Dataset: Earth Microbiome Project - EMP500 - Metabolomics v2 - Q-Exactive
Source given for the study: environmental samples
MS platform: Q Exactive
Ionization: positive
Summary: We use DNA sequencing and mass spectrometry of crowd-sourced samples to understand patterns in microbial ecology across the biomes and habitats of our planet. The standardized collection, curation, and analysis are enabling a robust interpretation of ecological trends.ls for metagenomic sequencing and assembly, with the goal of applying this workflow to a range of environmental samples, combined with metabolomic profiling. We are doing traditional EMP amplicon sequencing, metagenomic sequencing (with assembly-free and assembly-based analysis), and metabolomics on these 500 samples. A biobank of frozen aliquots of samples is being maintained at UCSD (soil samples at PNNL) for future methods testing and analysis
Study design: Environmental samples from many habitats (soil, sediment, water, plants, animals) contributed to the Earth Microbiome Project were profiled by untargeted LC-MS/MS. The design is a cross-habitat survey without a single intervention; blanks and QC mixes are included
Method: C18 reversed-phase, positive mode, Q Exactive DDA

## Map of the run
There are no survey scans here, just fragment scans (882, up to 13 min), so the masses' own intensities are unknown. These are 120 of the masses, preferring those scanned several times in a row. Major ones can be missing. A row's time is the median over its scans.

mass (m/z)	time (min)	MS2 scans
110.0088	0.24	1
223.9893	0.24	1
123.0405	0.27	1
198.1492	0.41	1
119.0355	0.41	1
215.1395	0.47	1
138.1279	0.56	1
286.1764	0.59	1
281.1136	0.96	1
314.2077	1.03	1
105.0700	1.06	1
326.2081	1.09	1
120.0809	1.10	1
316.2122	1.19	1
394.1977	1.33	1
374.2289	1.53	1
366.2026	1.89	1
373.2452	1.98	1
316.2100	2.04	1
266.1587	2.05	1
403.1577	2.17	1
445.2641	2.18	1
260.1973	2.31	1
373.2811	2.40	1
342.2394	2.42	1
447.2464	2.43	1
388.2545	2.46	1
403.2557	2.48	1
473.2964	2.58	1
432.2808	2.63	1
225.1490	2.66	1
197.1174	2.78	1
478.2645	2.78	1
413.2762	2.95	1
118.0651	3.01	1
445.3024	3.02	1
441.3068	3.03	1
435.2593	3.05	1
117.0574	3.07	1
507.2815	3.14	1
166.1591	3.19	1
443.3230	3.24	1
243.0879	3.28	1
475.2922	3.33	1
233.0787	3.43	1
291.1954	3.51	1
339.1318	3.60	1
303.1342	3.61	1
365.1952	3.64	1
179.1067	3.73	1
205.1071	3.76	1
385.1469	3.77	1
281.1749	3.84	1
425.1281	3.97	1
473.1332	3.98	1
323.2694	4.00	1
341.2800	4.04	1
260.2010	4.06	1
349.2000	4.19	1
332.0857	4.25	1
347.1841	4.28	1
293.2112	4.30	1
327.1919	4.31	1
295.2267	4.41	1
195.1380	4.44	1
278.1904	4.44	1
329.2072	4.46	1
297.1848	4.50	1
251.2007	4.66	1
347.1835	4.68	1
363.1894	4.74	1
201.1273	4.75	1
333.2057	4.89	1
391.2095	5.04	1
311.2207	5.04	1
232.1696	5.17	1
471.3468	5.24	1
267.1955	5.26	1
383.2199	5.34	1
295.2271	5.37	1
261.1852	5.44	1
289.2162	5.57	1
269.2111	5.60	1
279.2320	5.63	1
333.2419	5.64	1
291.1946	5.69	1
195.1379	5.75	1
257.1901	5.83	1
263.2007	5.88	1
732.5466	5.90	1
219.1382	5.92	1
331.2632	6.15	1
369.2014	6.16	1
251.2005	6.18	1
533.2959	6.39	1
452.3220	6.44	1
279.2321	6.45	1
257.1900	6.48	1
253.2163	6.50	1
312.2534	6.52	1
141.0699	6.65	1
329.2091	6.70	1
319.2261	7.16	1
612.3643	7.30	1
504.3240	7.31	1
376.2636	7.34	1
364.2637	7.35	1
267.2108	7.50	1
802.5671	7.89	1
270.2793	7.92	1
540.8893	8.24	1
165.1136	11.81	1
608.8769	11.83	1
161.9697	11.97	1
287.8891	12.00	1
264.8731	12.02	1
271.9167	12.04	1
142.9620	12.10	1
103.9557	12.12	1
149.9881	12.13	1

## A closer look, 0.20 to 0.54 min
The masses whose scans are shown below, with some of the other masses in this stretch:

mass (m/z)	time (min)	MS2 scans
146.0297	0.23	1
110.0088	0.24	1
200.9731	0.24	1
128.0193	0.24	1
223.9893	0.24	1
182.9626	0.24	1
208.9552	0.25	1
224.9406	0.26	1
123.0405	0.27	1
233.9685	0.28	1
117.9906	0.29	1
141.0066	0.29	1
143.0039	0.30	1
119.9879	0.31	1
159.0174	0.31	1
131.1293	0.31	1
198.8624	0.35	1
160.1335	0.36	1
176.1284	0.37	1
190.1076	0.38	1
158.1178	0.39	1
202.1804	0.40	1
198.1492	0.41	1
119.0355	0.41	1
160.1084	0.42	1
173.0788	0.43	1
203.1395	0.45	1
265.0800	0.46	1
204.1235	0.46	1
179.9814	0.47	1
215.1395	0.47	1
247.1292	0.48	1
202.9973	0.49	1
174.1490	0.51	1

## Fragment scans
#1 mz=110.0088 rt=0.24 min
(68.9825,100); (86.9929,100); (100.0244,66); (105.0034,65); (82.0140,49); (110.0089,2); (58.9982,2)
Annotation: Likely magnesium adduct ion: MgC3H4NO2+. Estimated probability 0.97.

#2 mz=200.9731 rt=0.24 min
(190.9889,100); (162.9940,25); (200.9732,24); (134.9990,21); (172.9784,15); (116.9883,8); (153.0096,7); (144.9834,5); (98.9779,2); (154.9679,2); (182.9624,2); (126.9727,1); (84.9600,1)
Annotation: Likely calcium adduct ion: CaC8H3NO3+. Estimated probability 0.93.

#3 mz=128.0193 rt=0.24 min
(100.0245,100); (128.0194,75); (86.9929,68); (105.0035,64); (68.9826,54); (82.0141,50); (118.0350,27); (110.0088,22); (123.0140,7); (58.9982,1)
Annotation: Likely magnesium adduct ion: MgC3H6NO3+. Estimated probability 0.73.

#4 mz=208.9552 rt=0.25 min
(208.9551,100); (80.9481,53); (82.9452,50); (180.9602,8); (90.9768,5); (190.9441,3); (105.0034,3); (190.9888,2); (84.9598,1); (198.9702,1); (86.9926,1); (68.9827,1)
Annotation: Likely inorganic or metal-containing ion. Estimated probability 0.80.

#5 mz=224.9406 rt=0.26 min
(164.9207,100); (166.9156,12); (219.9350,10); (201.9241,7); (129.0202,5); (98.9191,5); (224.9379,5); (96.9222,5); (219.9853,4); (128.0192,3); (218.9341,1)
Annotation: Likely inorganic or metal-containing ion. Estimated probability 0.80.

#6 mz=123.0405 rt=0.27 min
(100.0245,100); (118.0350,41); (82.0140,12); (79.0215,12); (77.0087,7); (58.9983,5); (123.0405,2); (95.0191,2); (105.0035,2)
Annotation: Likely magnesium adduct ion: MgC4H7N2O+. Estimated probability 0.89.

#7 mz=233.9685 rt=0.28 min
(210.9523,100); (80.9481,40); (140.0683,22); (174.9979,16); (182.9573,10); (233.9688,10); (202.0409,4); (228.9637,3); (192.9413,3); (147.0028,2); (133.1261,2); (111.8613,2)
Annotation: Likely inorganic or metal-containing ion. Estimated probability 0.80.

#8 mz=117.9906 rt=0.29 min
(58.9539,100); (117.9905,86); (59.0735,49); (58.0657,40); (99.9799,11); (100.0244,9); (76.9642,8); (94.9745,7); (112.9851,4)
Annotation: Likely magnesium adduct ion: MgC2H5NOCl+. Estimated probability 0.74.

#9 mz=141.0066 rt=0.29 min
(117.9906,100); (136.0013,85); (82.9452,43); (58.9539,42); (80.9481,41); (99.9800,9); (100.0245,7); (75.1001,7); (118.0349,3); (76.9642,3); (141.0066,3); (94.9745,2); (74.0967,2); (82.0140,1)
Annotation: Likely magnesium adduct ion: MgC4H6N2Cl+. Estimated probability 0.69.

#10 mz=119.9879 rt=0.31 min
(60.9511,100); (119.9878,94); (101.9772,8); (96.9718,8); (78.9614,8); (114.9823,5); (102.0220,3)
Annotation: Likely inorganic or metal-containing ion. Estimated probability 0.80.

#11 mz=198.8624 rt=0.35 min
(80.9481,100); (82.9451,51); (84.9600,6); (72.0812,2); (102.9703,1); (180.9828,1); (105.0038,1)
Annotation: Likely inorganic or metal-containing ion. Estimated probability 0.80.

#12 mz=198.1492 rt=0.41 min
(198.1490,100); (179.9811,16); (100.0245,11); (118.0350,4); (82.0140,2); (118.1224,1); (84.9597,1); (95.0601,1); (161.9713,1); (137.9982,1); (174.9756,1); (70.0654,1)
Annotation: Composition C11H20NO2+; not identified further. A better scan would help confirm this.

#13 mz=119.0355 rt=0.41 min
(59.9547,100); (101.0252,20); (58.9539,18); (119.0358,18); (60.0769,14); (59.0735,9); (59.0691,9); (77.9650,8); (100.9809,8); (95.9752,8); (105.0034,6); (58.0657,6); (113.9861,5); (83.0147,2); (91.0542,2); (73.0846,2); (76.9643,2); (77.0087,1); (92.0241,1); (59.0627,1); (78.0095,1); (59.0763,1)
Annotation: Mass differences fit H2O to 101.0252. Formula: undetermined. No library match.

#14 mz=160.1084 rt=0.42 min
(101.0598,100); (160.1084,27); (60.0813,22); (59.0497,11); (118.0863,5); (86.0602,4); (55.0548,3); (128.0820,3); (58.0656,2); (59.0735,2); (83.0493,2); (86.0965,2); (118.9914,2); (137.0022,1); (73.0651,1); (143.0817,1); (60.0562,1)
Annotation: Ion C6H14N3O2+, likely [M+H]+ of C6H13N3O2; structure open. Estimated probability 0.95.
Peak formulas, by exact mass:
- 59.0497: C3H7O+ (loss of C3H7N3O)
- 60.0813: C3H10N+ (loss of C3H4N2O2)
- 101.0598: C5H9O2+ (loss of CH5N3)
- 118.0863: C5H12NO2+ (loss of CH2N2)
- 160.1084: precursor
Ranked candidates for C6H13N3O2 [M+H]+:
- delta-guanidinovaleric acid, N=C(N)NCCCCC(=O)O (38%)
- not listed (62%)

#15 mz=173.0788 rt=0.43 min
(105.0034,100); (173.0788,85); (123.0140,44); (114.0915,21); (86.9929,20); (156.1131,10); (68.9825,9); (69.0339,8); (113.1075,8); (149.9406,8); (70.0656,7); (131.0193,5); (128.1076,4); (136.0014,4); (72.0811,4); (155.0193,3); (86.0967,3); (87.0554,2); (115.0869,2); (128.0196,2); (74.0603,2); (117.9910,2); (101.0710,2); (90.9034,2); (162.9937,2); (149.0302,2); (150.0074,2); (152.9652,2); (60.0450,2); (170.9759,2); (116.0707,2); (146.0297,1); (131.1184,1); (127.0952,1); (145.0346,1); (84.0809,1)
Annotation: Ion formula probably C6H14NaO4+. This ion alone may not settle the call. Some main peaks are unassigned, so the spectrum may be mixed.

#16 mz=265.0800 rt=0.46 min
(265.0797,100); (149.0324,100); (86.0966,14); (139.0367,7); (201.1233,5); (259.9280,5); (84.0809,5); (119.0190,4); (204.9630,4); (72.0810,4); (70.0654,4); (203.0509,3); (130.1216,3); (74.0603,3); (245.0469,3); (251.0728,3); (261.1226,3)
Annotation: [M+Na]+ of C10H14N2O5; probably Thymidine, Cc1cn(C2CC(O)C(CO)O2)c(=O)[nH]c1=O or a near isomer. Estimated probability 0.73.
Peak formulas, by exact mass:
- 72.0810: C4H10N+ (loss of C6H4NNaO5)
- 84.0809: C5H10N+ (loss of C5H4NNaO5)
- 86.0966: C5H12N+ (loss of C5H2NNaO5)
- 139.0367: C5H8NaO3+ (loss of C5H6N2O2)
- 149.0324: C5H6N2NaO2+ (loss of C5H8O3)
- 265.0797: precursor
Ranked candidates for C10H14N2O5 [M+Na]+:
- Thymidine, Cc1cn(C2CC(O)C(CO)O2)c(=O)[nH]c1=O (48%)
- Cc1cn(C2OCC(O)C2CO)c(=O)nc1O (4%)
- not listed (48%)

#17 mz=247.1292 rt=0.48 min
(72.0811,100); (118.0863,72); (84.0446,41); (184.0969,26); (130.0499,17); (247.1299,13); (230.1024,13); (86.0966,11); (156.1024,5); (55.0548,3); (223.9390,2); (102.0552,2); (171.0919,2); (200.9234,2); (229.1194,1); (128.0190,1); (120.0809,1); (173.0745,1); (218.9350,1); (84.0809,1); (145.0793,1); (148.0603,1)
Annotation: [M+H]+ of C10H18N2O5, probably gamma-glutamylvaline, CC(C)C(NC(=O)CCC(N)C(=O)O)C(=O)O. Estimated probability 0.71. Class: Carboxylic acids and derivatives.
Peak formulas, by exact mass:
- 72.0811: C4H10N+ valine immonium
- 84.0446: C4H6NO+ (loss of C6H13NO4)
- 86.0966: C5H12N+ (loss of C5H7NO5)
- 118.0863: C5H12NO2+ from *NC(C(=O)O)C(C)C
- 130.0499: C5H8NO3+ from *C(=O)CCC(N)C(=O)O
- 156.1024: C8H14NO2+ (loss of C2H5NO3)
- 184.0969: C9H14NO3+ (loss of CH5NO2)
- 230.1024: C10H16NO5+ (loss of NH3)
- 247.1299: precursor
Ranked candidates for C10H18N2O5 [M+H]+:
- gamma-glutamylvaline, CC(C)C(NC(=O)CCC(N)C(=O)O)C(=O)O (71%)
- 2-amino-5-[[(1S)-1-carboxybutyl]amino]-5-oxopentanoic acid, CCCC(NC(=O)CCC(N)C(=O)O)C(=O)O (4%)
- not listed (25%)

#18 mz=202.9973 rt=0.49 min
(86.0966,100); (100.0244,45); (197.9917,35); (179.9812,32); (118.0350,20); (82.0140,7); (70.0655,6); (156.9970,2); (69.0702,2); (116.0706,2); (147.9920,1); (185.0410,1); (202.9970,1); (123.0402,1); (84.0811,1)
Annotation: Formula: undetermined. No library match.

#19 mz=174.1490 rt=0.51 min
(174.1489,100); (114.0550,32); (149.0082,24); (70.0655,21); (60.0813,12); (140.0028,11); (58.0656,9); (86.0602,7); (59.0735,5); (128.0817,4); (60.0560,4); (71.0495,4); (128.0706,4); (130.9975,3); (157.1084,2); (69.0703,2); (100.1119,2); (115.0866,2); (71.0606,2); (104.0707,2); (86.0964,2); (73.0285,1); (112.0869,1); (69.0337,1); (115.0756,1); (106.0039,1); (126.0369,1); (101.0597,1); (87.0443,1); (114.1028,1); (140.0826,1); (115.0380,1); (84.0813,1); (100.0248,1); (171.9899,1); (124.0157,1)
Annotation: Composition C9H20NO2+; not identified further.

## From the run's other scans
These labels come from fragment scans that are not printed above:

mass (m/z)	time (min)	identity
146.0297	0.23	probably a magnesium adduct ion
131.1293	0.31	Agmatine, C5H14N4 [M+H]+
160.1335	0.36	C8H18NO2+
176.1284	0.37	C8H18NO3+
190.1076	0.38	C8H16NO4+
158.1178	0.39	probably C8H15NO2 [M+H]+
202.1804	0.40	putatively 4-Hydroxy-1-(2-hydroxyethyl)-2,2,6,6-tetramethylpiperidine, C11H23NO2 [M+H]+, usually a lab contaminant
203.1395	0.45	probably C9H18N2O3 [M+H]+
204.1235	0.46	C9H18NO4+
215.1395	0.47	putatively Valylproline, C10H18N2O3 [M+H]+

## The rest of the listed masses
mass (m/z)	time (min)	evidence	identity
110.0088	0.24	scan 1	probably a magnesium adduct ion
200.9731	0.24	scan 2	probably a calcium adduct ion
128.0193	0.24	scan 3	probably a magnesium adduct ion
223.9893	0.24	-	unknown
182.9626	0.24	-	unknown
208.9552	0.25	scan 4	probably an inorganic or metal-containing ion
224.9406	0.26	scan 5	probably an inorganic or metal-containing ion
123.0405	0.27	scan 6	probably a magnesium adduct ion
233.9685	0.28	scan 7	probably an inorganic or metal-containing ion
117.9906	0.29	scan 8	probably a magnesium adduct ion
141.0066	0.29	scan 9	probably a magnesium adduct ion
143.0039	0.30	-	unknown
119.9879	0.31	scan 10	probably an inorganic or metal-containing ion
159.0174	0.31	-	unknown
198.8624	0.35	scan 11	probably an inorganic or metal-containing ion
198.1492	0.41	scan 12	probably C11H20NO2+
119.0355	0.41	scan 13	unknown
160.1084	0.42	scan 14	probably C6H13N3O2 [M+H]+
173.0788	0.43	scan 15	tentatively C6H14NaO4+ (the spectrum may be mixed)
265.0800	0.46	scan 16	likely Thymidine or an isomer, C10H14N2O5 [M+Na]+
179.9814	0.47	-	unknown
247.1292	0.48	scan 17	likely gamma-glutamylvaline, C10H18N2O5 [M+H]+
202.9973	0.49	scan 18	unknown
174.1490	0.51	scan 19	probably C9H20NO2+